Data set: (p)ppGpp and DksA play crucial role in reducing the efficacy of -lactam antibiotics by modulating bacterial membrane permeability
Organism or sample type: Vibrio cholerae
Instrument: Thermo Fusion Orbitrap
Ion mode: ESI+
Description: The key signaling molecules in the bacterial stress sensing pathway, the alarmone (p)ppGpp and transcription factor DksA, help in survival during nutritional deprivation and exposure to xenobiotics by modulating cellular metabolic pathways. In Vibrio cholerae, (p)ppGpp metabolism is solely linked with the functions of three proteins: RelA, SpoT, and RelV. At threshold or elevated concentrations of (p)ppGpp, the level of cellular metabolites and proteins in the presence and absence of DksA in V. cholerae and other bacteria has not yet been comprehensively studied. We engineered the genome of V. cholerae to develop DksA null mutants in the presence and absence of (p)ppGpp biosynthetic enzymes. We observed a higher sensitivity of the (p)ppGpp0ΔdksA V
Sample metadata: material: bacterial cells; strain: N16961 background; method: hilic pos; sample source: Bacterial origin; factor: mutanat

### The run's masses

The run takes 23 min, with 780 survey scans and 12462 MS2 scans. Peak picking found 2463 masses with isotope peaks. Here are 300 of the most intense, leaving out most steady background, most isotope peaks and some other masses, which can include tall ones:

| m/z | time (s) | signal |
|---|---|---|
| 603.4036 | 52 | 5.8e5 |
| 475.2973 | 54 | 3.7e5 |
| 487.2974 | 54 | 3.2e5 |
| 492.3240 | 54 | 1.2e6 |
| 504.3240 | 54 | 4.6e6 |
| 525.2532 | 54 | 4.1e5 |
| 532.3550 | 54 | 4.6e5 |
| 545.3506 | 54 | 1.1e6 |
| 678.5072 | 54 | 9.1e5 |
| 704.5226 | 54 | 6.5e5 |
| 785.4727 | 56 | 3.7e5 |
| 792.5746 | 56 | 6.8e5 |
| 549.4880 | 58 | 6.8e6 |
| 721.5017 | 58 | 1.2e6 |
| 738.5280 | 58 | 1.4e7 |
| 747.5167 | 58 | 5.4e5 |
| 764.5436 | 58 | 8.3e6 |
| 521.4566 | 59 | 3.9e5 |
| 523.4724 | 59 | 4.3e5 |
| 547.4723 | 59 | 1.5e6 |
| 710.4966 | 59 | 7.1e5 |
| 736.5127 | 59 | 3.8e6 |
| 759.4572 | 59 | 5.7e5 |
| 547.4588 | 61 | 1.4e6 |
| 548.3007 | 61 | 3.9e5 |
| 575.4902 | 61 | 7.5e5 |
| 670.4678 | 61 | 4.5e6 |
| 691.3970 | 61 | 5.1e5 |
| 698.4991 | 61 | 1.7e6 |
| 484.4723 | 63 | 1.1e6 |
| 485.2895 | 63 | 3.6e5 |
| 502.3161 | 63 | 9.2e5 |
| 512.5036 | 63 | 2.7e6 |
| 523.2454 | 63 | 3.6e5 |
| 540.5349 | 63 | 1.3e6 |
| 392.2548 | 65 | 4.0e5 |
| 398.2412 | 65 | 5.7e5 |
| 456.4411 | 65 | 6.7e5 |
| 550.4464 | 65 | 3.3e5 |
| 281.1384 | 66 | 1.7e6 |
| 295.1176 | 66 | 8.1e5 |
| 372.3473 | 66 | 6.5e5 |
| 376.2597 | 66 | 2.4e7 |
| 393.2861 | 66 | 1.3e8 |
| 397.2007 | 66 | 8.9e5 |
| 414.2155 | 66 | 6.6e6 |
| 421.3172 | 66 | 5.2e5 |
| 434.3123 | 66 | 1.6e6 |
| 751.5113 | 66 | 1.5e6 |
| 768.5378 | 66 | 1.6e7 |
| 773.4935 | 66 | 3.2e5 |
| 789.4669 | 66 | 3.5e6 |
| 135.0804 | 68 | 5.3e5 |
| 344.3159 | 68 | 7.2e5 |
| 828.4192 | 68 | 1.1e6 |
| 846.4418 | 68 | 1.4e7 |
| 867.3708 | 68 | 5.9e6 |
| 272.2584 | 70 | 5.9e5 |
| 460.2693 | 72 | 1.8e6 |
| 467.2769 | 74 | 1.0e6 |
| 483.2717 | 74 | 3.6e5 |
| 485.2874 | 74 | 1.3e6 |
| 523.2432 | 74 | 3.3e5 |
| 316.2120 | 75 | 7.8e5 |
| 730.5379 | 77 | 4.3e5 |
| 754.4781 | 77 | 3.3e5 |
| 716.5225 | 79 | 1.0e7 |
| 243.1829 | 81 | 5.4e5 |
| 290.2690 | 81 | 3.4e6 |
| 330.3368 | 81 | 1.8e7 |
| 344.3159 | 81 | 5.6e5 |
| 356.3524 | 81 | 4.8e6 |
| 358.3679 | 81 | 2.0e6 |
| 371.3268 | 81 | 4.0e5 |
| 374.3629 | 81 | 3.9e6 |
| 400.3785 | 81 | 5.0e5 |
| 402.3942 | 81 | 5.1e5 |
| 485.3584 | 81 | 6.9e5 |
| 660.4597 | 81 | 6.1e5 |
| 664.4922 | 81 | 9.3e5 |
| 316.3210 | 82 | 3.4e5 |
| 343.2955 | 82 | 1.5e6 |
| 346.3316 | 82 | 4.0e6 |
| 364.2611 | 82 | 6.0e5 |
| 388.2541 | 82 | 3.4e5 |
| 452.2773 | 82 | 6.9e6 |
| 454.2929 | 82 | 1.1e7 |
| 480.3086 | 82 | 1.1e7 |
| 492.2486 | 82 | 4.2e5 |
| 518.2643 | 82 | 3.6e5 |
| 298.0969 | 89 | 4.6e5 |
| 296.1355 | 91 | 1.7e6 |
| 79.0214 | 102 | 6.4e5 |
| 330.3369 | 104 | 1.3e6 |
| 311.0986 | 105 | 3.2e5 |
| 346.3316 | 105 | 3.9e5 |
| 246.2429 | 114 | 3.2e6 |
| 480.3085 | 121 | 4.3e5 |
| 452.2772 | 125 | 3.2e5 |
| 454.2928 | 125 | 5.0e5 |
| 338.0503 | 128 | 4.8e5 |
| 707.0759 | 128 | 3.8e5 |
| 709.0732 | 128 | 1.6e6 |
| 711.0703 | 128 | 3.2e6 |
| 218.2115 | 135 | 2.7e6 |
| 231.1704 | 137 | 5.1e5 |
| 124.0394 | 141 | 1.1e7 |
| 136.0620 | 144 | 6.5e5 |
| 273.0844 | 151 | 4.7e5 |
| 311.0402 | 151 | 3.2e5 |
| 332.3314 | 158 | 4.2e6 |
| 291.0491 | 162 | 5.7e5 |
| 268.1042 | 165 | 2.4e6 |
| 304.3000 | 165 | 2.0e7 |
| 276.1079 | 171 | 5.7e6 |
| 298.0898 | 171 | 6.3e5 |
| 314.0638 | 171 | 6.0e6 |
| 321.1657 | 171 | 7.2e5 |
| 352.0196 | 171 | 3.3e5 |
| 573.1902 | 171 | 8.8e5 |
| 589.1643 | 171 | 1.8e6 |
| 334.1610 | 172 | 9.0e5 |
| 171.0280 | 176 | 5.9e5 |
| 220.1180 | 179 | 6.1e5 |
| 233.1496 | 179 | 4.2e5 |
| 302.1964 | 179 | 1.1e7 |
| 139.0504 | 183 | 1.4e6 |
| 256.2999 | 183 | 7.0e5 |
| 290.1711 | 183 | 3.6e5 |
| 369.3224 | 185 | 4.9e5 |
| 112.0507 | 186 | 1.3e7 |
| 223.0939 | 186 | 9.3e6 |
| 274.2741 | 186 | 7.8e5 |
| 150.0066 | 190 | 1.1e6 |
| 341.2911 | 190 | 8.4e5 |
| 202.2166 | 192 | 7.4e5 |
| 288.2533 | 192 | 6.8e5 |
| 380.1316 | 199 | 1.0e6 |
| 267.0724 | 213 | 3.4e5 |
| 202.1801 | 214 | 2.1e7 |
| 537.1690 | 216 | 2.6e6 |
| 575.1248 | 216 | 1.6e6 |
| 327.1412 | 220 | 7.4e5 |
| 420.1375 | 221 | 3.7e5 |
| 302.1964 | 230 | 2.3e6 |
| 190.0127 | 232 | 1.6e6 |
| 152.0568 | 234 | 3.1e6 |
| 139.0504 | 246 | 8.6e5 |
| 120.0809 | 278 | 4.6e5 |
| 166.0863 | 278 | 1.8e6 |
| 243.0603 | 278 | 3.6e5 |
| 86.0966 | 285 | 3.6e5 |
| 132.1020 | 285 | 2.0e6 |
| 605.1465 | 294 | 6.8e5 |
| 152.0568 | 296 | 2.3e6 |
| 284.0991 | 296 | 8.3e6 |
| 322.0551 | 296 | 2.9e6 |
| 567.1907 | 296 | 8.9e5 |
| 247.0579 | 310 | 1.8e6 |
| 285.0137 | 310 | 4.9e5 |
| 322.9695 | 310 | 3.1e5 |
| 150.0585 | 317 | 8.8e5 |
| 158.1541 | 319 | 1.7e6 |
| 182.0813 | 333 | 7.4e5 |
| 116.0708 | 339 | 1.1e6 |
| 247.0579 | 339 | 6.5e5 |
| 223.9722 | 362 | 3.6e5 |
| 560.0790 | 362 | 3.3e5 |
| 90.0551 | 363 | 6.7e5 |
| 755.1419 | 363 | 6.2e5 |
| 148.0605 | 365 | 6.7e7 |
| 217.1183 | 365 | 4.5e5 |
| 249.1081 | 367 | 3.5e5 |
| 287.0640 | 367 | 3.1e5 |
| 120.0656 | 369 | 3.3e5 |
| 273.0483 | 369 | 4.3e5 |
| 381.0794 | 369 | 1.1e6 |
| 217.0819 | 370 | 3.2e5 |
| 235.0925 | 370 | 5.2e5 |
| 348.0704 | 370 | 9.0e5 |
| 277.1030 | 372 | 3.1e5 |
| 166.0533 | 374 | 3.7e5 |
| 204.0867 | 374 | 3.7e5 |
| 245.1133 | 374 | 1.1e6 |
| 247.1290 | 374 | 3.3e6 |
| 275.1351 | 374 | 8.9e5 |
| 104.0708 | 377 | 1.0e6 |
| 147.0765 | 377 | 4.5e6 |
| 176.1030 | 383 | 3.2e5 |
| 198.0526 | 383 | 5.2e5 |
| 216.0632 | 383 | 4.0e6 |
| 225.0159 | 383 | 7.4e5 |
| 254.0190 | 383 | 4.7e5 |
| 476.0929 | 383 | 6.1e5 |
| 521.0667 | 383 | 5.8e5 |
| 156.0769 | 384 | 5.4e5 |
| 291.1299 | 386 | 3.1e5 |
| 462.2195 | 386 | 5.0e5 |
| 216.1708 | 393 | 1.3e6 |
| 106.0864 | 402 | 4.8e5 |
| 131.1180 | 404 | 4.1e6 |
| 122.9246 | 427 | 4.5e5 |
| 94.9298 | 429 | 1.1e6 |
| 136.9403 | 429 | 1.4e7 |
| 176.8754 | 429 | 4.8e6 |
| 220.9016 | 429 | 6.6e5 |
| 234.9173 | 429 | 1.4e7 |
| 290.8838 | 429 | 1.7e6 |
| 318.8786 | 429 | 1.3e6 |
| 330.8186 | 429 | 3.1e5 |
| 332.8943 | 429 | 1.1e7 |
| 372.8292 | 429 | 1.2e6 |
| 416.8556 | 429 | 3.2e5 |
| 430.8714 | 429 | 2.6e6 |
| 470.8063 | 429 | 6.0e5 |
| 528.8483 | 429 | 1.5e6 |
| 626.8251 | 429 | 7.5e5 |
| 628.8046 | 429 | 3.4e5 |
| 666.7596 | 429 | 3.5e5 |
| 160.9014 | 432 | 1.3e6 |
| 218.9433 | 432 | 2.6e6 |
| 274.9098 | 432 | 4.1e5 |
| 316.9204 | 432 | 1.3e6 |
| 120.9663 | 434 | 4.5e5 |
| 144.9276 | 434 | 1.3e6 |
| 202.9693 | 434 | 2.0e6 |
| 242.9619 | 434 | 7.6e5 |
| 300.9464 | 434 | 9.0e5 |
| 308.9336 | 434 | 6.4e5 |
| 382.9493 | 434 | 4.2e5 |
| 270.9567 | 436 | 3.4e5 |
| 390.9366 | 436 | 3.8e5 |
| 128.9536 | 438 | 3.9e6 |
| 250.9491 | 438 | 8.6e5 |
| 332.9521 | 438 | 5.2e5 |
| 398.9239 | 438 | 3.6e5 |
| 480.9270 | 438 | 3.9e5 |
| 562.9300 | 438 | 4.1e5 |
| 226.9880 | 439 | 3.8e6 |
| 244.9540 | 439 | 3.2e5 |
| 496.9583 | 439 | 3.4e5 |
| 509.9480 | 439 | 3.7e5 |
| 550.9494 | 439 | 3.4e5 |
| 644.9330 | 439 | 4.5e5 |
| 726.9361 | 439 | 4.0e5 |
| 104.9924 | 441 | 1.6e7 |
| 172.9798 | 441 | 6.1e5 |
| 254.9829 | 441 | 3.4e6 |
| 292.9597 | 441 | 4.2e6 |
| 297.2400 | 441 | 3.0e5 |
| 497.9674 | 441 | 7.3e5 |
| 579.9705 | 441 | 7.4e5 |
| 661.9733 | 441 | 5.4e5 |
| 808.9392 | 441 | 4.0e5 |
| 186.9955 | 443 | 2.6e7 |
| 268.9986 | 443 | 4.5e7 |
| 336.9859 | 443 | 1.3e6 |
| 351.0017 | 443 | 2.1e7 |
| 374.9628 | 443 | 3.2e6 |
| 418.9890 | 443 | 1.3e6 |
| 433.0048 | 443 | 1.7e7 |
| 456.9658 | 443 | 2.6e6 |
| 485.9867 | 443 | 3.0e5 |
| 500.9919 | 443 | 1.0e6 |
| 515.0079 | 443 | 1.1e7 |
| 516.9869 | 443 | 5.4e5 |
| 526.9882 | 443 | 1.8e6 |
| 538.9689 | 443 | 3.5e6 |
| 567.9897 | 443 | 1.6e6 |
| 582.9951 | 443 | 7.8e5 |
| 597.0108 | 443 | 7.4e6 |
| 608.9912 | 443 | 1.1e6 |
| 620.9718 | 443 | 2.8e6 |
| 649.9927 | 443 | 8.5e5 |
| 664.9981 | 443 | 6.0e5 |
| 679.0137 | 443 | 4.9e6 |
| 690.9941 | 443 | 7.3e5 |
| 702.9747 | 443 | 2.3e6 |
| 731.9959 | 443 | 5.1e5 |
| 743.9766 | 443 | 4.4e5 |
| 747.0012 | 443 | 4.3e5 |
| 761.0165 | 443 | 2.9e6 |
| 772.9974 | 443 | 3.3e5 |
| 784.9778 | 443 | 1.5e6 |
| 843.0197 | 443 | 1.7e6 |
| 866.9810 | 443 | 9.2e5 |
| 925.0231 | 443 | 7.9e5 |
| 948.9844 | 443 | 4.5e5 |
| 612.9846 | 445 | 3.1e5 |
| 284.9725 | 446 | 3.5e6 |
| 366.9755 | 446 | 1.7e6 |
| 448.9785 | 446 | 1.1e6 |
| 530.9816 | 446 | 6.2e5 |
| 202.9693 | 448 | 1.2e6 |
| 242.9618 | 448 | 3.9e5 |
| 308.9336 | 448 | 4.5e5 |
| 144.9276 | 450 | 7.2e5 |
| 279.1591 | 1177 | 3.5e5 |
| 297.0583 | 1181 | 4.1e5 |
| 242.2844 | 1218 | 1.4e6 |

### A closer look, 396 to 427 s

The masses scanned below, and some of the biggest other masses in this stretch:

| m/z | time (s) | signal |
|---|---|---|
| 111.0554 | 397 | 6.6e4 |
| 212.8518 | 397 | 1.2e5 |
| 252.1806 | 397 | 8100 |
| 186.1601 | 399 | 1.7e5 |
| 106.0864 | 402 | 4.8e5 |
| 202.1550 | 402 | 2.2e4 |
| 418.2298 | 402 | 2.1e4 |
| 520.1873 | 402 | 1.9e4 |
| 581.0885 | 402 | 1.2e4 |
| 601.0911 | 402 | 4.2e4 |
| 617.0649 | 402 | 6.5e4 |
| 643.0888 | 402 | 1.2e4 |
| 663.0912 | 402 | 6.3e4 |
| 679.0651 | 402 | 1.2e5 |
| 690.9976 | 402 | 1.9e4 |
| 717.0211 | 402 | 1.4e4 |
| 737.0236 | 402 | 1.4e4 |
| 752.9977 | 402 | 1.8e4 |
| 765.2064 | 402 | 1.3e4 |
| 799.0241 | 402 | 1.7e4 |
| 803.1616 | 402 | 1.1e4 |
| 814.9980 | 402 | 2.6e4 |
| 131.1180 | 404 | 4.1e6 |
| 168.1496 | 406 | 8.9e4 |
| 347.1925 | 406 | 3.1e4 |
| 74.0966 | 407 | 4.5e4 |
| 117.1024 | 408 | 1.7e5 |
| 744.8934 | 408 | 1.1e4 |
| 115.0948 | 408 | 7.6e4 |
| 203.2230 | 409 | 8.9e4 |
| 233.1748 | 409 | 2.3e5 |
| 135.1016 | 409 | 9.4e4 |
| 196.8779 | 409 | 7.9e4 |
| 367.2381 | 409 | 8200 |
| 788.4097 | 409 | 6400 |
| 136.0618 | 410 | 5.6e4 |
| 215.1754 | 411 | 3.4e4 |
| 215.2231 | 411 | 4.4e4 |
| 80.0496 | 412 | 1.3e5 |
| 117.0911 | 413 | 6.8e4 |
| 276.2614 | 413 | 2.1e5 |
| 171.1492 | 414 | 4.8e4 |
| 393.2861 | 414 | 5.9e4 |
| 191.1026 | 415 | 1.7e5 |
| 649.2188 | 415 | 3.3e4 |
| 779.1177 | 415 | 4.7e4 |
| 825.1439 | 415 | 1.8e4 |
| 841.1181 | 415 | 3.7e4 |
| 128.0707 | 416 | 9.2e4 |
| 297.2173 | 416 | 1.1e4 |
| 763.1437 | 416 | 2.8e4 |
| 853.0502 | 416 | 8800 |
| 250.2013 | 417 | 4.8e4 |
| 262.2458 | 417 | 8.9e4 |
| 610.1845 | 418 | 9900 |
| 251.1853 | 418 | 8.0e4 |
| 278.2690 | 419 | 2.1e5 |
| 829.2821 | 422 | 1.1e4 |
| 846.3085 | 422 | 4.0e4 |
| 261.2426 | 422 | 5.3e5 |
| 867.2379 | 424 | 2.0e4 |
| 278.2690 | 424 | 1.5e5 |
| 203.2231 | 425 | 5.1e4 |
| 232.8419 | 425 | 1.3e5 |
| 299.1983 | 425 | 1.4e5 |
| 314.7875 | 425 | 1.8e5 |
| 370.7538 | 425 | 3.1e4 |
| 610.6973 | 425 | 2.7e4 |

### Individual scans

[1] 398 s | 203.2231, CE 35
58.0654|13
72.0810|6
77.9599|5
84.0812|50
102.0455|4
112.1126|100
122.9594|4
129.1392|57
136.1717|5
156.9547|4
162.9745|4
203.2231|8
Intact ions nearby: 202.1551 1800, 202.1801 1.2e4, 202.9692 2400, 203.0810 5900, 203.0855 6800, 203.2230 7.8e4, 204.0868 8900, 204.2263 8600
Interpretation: [M+H]+ of Spermine (C10H26N4); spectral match. NCCCNCCCCNCCCN. Belongs to Organic nitrogen compounds / Organonitrogen compounds.
Peaks:
- m/z 58.0654 C3H8N+
- m/z 72.0810 C4H10N+
- m/z 84.0812 C5H10N+
- m/z 129.1392 C7H17N2+ (piece *CCCCNCCCN)
- m/z 203.2231 precursor

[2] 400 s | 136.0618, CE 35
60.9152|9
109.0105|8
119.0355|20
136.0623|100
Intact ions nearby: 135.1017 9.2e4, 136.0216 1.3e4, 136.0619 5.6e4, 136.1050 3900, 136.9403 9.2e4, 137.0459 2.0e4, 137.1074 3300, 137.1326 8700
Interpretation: The ion is C5H6N5+. Confidence 1.00.
Peaks:
- m/z 119.0355 C5H3N4+
- m/z 136.0623 precursor

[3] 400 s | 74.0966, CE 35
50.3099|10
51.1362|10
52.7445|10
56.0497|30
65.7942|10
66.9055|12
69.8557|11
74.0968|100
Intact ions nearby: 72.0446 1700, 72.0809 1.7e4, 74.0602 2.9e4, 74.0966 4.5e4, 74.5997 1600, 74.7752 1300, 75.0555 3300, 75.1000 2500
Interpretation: The ion is C4H12N+. This scan alone may not settle the call.

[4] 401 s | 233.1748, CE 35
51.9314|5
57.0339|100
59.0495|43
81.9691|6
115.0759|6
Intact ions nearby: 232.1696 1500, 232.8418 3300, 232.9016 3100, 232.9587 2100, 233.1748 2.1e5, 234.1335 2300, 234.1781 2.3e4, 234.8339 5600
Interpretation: Likely formula C12H24O4 ([M+H]+, ion C12H25O4+). Confidence 0.92.
Peaks:
- m/z 57.0339 C3H5O+
- m/z 59.0495 C3H7O+
- m/z 115.0759 C6H11O2+

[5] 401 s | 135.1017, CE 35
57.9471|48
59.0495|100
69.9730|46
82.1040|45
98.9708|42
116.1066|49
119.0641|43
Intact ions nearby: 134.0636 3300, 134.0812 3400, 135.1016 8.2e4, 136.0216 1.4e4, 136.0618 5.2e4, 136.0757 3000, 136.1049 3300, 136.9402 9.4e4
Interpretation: Likely formula C6H14O3 ([M+H]+, ion C6H15O3+). Some main peaks are unassigned, so the spectrum may be mixed.

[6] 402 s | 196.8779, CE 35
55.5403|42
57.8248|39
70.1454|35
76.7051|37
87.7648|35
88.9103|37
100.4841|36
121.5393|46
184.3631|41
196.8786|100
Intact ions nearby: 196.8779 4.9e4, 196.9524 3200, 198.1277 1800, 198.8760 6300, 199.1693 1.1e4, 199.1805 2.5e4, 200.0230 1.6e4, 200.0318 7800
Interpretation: Likely inorganic or metal-containing ion. This scan alone may not settle the call. Confidence 0.78.

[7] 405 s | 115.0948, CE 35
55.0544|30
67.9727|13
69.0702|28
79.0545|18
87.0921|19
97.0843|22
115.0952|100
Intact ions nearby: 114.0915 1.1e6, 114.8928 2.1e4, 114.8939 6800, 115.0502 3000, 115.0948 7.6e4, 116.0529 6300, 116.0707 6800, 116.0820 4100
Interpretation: The ion is C6H12NO+. What was isolated is the M+1 isotope of that ion. Confidence 0.98.

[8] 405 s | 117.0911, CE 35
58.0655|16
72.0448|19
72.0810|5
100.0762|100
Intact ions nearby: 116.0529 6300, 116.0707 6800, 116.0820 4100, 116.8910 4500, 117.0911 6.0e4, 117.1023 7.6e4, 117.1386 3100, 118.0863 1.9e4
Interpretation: Best ion formula, uncertain: C6H13O2+. May be an in-source fragment. Some main peaks are unassigned, so the spectrum may be mixed. The spectrum may be mixed.

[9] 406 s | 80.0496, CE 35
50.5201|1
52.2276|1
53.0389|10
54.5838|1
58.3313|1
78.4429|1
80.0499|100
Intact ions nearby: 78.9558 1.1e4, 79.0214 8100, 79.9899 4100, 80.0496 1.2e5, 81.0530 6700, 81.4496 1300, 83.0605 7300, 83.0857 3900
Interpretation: The ion is C5H6N+. This scan alone may not settle the call. Confidence 0.98.
Peaks:
- m/z 53.0389 C4H5+
- m/z 80.0499 precursor

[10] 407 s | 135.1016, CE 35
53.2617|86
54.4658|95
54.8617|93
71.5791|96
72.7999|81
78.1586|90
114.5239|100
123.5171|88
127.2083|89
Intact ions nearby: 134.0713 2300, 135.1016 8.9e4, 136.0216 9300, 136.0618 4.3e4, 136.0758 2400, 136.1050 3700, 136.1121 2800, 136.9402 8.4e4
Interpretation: The ion is C6H15O3+. This scan alone may not settle the call. Some main peaks are unassigned, so the spectrum may be mixed.

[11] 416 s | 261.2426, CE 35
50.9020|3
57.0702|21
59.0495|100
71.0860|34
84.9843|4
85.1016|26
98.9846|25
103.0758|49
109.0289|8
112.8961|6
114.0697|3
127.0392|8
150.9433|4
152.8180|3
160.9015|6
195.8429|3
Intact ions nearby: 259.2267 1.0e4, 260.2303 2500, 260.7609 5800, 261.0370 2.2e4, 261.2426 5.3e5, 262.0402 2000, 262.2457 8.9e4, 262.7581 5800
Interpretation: [M+H]+ of C15H32O3; a weak lead is 1-[2-(2-methoxyethoxy)ethoxy]decane, CCCCCCCCCCOCCOCCOC or something close to it. Confidence 0.62. Class: Organooxygen compounds.
Peaks:
- m/z 57.0702 C4H9+
- m/z 59.0495 C3H7O+
- m/z 71.0860 C5H11+
- m/z 85.1016 C6H13+
- m/z 103.0758 C5H11O2+

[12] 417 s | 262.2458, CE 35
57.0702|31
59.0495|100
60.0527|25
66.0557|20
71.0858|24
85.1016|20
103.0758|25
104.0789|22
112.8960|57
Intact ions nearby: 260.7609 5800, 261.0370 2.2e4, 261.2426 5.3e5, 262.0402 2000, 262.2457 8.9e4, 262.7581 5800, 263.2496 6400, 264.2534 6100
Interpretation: [M+H]+ of C15H32O3; a weak lead is 1-[2-(2-methoxyethoxy)ethoxy]decane, CCCCCCCCCCOCCOCCOC or something close to it. Confidence 0.56. Class: Organooxygen compounds. What was isolated is the M+1 isotope of that ion.

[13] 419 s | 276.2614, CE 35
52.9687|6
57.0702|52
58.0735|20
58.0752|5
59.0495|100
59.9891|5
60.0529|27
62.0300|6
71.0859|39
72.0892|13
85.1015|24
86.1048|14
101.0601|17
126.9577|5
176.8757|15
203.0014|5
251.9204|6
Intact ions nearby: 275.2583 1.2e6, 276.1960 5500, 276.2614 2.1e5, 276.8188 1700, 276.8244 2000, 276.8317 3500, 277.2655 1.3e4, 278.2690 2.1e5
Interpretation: Likely formula C16H34O3 ([M+H]+, ion C16H35O3+). What was isolated is the M+1 isotope of that ion. Confidence 0.92.

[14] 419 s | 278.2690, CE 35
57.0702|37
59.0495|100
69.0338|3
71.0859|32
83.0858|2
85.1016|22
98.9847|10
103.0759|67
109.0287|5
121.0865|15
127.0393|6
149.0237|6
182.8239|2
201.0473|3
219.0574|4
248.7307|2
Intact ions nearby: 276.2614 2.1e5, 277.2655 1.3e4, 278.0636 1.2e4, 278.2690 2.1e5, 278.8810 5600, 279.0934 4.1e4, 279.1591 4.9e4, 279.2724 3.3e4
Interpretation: [M+NH4]+ of C15H32O3; a weak lead is 1-[2-(2-methoxyethoxy)ethoxy]decane, CCCCCCCCCCOCCOCCOC or something close to it. Confidence 0.52. Class: Organooxygen compounds.
Peaks:
- m/z 57.0702 C4H9+
- m/z 59.0495 C3H7O+
- m/z 71.0859 C5H11+
- m/z 85.1016 C6H13+
- m/z 103.0759 C5H11O2+
- m/z 121.0865 C5H13O3+

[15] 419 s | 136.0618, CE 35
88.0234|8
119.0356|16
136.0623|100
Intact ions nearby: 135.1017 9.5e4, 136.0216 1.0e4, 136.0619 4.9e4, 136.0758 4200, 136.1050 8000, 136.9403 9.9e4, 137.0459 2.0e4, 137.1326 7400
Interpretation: The ion is C5H6N5+. This scan alone may not settle the call. Confidence 0.98.
Peaks:
- m/z 119.0356 C5H3N4+
- m/z 136.0623 precursor

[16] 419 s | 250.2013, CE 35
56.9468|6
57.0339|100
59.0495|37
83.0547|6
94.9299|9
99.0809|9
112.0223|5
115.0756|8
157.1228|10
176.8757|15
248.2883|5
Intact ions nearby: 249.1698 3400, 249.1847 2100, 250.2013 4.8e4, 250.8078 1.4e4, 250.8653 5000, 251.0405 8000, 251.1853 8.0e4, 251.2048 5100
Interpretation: Best ion formula, uncertain: C12H28NO4+. Confidence 0.67.
Peaks:
- m/z 57.0339 C3H5O+
- m/z 59.0495 C3H7O+
- m/z 99.0809 C6H11O+
- m/z 115.0756 C6H11O2+
- m/z 157.1228 C9H17O2+
Candidates for C12H24O4 [M+NH4]+, with the chance of each:
- 31% C=CCOCC(C)OCC(C)OCC(C)O
- 5% 2-[2-(2-prop-2-enoxypropoxy)propoxy]propan-1-ol, C=CCOC(C)COC(C)COC(C)CO
- 64% not listed

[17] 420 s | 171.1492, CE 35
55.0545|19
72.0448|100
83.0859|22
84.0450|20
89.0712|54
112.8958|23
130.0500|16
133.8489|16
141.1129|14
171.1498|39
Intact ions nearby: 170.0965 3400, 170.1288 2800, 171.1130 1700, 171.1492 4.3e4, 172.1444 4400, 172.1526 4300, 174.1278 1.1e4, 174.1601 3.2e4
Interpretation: [M+H]+ of C9H18N2O; best candidate, uncertain: 3-Cyclohexyl-1,1-dimethylurea, CN(C)C(=O)NC1CCCCC1. Confidence 0.58.
Peaks:
- m/z 55.0545 C4H7+
- m/z 72.0448 C3H6NO+
- m/z 83.0859 C6H11+
- m/z 84.0450 C4H6NO+
- m/z 89.0712 C3H9N2O+
- m/z 171.1498 precursor
Candidates for C9H18N2O [M+H]+, with the chance of each:
- 58% 3-Cyclohexyl-1,1-dimethylurea, CN(C)C(=O)NC1CCCCC1
- 5% N,N,4,4,6-pentamethyl-5,6-dihydro-1,3-oxazin-2-amine, CC1CC(C)(C)N=C(N(C)C)O1
- 37% not listed

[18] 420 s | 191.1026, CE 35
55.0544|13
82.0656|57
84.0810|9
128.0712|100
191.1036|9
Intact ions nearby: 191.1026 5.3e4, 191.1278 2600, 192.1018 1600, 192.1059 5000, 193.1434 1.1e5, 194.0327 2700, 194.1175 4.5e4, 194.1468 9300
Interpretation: [M+H]+ of C7H14N2O4; best candidate, uncertain: 2,6-diaminopimelic acid, NC(CCCC(N)C(=O)O)C(=O)O. Confidence 0.59. Class: Carboxylic acids and derivatives.
Peaks:
- m/z 55.0544 C4H7+
- m/z 82.0656 C5H8N+
- m/z 84.0810 C5H10N+
- m/z 128.0712 C6H10NO2+
- m/z 191.1036 precursor
Candidates for C7H14N2O4 [M+H]+, with the chance of each:
- 59% 2,6-diaminopimelic acid, NC(CCCC(N)C(=O)O)C(=O)O
- 41% not listed

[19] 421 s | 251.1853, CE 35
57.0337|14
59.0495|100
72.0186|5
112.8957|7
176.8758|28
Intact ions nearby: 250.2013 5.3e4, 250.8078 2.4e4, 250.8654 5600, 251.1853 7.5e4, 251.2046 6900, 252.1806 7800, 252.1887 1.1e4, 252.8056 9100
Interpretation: [M+H]+ of C12H26O5; best candidate, uncertain: Tetrapropylene glycol, CC(O)COC(C)COC(C)COC(C)CO. Confidence 0.53. Class: Organooxygen compounds.
Peaks:
- m/z 57.0337 C3H5O+
- m/z 59.0495 C3H7O+
Candidates for C12H26O5 [M+H]+, with the chance of each:
- 53% Tetrapropylene glycol, CC(O)COC(C)COC(C)COC(C)CO
- 6% CC(O)COC(C)COCC(C)OCC(C)O
- 5% 1-[2-[2-(2-hydroxypropoxy)propoxy]propoxy]propan-2-ol, CC(O)COCC(C)OCC(C)OCC(C)O
- 5% CC(O)COCC(C)OC(C)COCC(C)O
- 5% 3-[3-[3-(3-hydroxypropoxy)propoxy]propoxy]propan-1-ol, OCCCOCCCOCCCOCCCO
- 26% not listed

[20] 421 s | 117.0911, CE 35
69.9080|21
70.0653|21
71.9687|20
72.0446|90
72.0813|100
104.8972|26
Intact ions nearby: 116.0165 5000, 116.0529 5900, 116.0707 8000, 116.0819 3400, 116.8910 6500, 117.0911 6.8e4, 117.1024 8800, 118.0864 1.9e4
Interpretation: Not annotated.

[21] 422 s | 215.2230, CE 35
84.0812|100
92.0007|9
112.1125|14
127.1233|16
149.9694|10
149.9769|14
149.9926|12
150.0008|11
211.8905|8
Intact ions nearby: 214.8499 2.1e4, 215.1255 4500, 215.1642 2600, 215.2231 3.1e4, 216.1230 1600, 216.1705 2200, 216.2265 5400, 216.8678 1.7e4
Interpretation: Likely formula C11H26N4 ([M+H]+, ion C11H27N4+). Confidence 0.92. Class: Organonitrogen compounds. This scan alone may not settle the call. The spectrum may be mixed.
Peaks:
- m/z 84.0812 C5H10N+
- m/z 112.1125 C7H14N+
- m/z 127.1233 C7H15N2+
Candidates for C11H26N4 [M+H]+, with the chance of each:
- 20% C=NCCCNCCCCNCCCN
- 6% 1,4,8,12-tetrazacyclopentadecane, C1CNCCCNCCNCCCNC1
- 3% 1,4,7,11-tetrazacyclopentadecane, C1CCNCCNCCNCCCNC1
- 71% not listed

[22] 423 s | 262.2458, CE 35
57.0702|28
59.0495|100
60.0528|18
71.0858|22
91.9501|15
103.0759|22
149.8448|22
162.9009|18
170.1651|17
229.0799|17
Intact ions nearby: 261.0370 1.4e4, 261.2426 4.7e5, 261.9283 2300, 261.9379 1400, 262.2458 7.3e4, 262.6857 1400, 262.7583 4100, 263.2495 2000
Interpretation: Likely formula C15H32O3 ([M+H]+, ion C15H33O3+). What was isolated is the M+1 isotope of that ion. Confidence 0.77.

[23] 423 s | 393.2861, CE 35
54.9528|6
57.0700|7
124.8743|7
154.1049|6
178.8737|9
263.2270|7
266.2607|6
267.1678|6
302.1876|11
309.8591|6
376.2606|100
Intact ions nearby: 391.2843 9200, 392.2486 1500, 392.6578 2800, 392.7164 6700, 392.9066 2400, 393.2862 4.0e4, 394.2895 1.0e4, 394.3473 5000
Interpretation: [M+NH4]+ of C21H33N3O3; best candidate, uncertain: CC(C)(C)C(=O)Nc1cc(NC(=O)C(C)(C)C)cc(NC(=O)C(C)(C)C)c1. Confidence 0.55. Class: Benzene and substituted derivatives. This scan alone may not settle the call.
Peaks:
- m/z 57.0700 C4H9+
- m/z 266.2607 C16H32N3+
- m/z 376.2606 C21H34N3O3+
Candidates for C21H33N3O3 [M+NH4]+, with the chance of each:
- 55% CC(C)(C)C(=O)Nc1cc(NC(=O)C(C)(C)C)cc(NC(=O)C(C)(C)C)c1
- 45% not listed

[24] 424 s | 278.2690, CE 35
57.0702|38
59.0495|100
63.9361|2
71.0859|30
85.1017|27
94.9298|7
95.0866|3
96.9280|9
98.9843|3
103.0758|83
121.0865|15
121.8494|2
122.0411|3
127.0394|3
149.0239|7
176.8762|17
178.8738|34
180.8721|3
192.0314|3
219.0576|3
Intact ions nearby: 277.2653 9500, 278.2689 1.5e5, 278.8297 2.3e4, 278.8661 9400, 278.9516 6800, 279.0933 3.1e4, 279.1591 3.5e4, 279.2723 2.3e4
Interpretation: [M+NH4]+ of C15H32O3; a weak lead is 1-[2-(2-methoxyethoxy)ethoxy]decane, CCCCCCCCCCOCCOCCOC or something close to it. Confidence 0.50. Class: Organooxygen compounds.
Peaks:
- m/z 57.0702 C4H9+
- m/z 59.0495 C3H7O+
- m/z 71.0859 C5H11+
- m/z 85.1017 C6H13+
- m/z 103.0758 C5H11O2+
- m/z 121.0865 C5H13O3+

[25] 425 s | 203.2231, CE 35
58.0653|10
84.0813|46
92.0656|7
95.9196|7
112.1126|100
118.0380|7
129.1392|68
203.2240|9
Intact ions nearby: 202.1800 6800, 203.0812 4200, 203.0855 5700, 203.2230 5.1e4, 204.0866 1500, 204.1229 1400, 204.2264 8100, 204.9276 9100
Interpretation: Best structure, with high confidence: Spermine, NCCCNCCCCNCCCN (C10H26N4, [M+H]+). Confidence 0.92. Class: Organonitrogen compounds.
Peaks:
- m/z 58.0653 C3H8N+
- m/z 84.0813 C5H10N+
- m/z 129.1392 C7H17N2+ (piece *CCCCNCCCN)
- m/z 203.2240 precursor
Candidates for C10H26N4 [M+H]+, with the chance of each:
- 92% Spermine, NCCCNCCCCNCCCN
- 8% not listed

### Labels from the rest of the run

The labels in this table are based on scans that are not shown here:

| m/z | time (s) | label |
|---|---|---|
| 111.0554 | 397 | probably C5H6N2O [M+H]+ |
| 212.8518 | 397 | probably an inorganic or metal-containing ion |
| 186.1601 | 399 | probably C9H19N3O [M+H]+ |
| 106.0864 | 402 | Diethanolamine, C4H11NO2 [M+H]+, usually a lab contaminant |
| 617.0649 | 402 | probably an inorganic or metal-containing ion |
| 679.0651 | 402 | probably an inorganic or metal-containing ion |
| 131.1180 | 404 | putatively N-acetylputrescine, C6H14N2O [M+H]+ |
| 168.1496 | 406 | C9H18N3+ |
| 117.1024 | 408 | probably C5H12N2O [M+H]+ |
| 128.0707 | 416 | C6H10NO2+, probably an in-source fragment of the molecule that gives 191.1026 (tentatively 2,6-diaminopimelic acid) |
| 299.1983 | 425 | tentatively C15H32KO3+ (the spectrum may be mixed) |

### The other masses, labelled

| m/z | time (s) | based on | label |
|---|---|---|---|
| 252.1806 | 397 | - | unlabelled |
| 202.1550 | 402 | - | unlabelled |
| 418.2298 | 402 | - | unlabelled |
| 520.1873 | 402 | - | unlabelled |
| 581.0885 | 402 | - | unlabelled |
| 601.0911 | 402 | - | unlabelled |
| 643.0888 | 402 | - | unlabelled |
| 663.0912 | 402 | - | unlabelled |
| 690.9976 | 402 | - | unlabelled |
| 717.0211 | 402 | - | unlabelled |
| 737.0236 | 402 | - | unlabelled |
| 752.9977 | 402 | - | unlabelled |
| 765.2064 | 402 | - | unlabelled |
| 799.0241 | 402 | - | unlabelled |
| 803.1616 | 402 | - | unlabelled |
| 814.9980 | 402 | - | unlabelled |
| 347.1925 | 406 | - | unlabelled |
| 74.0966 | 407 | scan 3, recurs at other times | probably C4H12N+ (perhaps background, or a peak's tail) |
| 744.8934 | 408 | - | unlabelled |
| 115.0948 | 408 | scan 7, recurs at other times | perhaps an isotope peak of C6H12NO+ (perhaps background, or a peak's tail) |
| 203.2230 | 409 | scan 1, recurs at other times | putatively Spermine, C10H26N4 [M+H]+ (perhaps background, or a peak's tail) |
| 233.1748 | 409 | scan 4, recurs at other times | probably C12H24O4 [M+H]+ (perhaps background, or a peak's tail) |
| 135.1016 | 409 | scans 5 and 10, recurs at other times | probably C6H14O3 [M+H]+ (the spectrum may be mixed) (perhaps background, or a peak's tail) |
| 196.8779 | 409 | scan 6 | probably an inorganic or metal-containing ion |
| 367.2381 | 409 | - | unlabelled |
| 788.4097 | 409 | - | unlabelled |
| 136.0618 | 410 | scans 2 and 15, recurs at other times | C5H6N5+ (perhaps background, or a peak's tail) |
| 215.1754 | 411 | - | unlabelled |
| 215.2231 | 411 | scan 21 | probably C11H26N4 [M+H]+ (the spectrum may be mixed) |
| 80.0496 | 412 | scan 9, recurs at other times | probably C5H6N+ (perhaps background, or a peak's tail) |
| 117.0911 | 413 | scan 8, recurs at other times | tentatively C6H13O2+ (the spectrum may be mixed) (perhaps background, or a peak's tail) |
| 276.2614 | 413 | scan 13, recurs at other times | perhaps an isotope peak of C16H35O3+ (perhaps background, or a peak's tail) |
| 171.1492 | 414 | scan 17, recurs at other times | tentatively 3-Cyclohexyl-1,1-dimethylurea, C9H18N2O [M+H]+ (perhaps background, or a peak's tail) |
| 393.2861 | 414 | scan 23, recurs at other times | tentatively CC(C)(C)C(=O)Nc1cc(NC(=O)C(C)(C)C)cc(NC(=O)C(C)(C)C)c1, C21H33N3O3 [M+NH4]+, usually a lab contaminant (perhaps background, or a peak's tail) |
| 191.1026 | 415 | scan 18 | tentatively 2,6-diaminopimelic acid, C7H14N2O4 [M+H]+ |
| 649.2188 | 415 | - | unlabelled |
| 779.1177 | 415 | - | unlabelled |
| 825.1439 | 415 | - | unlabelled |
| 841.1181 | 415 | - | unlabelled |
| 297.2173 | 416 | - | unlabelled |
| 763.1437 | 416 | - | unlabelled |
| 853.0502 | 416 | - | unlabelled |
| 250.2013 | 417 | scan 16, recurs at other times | tentatively C12H28NO4+ (perhaps background, or a peak's tail) |
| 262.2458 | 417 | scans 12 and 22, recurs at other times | perhaps an isotope peak of C15H33O3+ (perhaps background, or a peak's tail) |
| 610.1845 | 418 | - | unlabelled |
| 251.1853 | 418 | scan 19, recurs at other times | tentatively Tetrapropylene glycol, C12H26O5 [M+H]+, usually a lab contaminant (perhaps background, or a peak's tail) |
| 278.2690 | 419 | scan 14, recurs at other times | tentatively 1-[2-(2-methoxyethoxy)ethoxy]decane or an isomer, C15H32O3 [M+NH4]+, usually a lab contaminant (perhaps background, or a peak's tail) |
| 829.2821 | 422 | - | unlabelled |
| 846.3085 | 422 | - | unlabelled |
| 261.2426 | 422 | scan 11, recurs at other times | tentatively 1-[2-(2-methoxyethoxy)ethoxy]decane or an isomer, C15H32O3 [M+H]+, usually a lab contaminant (perhaps background, or a peak's tail) |
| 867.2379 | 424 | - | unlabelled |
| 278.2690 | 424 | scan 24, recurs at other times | tentatively 1-[2-(2-methoxyethoxy)ethoxy]decane or an isomer, C15H32O3 [M+NH4]+, usually a lab contaminant (perhaps background, or a peak's tail) |
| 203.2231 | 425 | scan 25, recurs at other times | Spermine, C10H26N4 [M+H]+ (perhaps background, or a peak's tail) |
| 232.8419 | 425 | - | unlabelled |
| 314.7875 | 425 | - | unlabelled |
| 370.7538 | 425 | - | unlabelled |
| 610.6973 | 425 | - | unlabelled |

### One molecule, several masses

- At 415 s, 2 masses probably come from one molecule, tentatively 2,6-diaminopimelic acid (C7H14N2O4): 191.1026 [M+H]+ and 128.0707 fragment.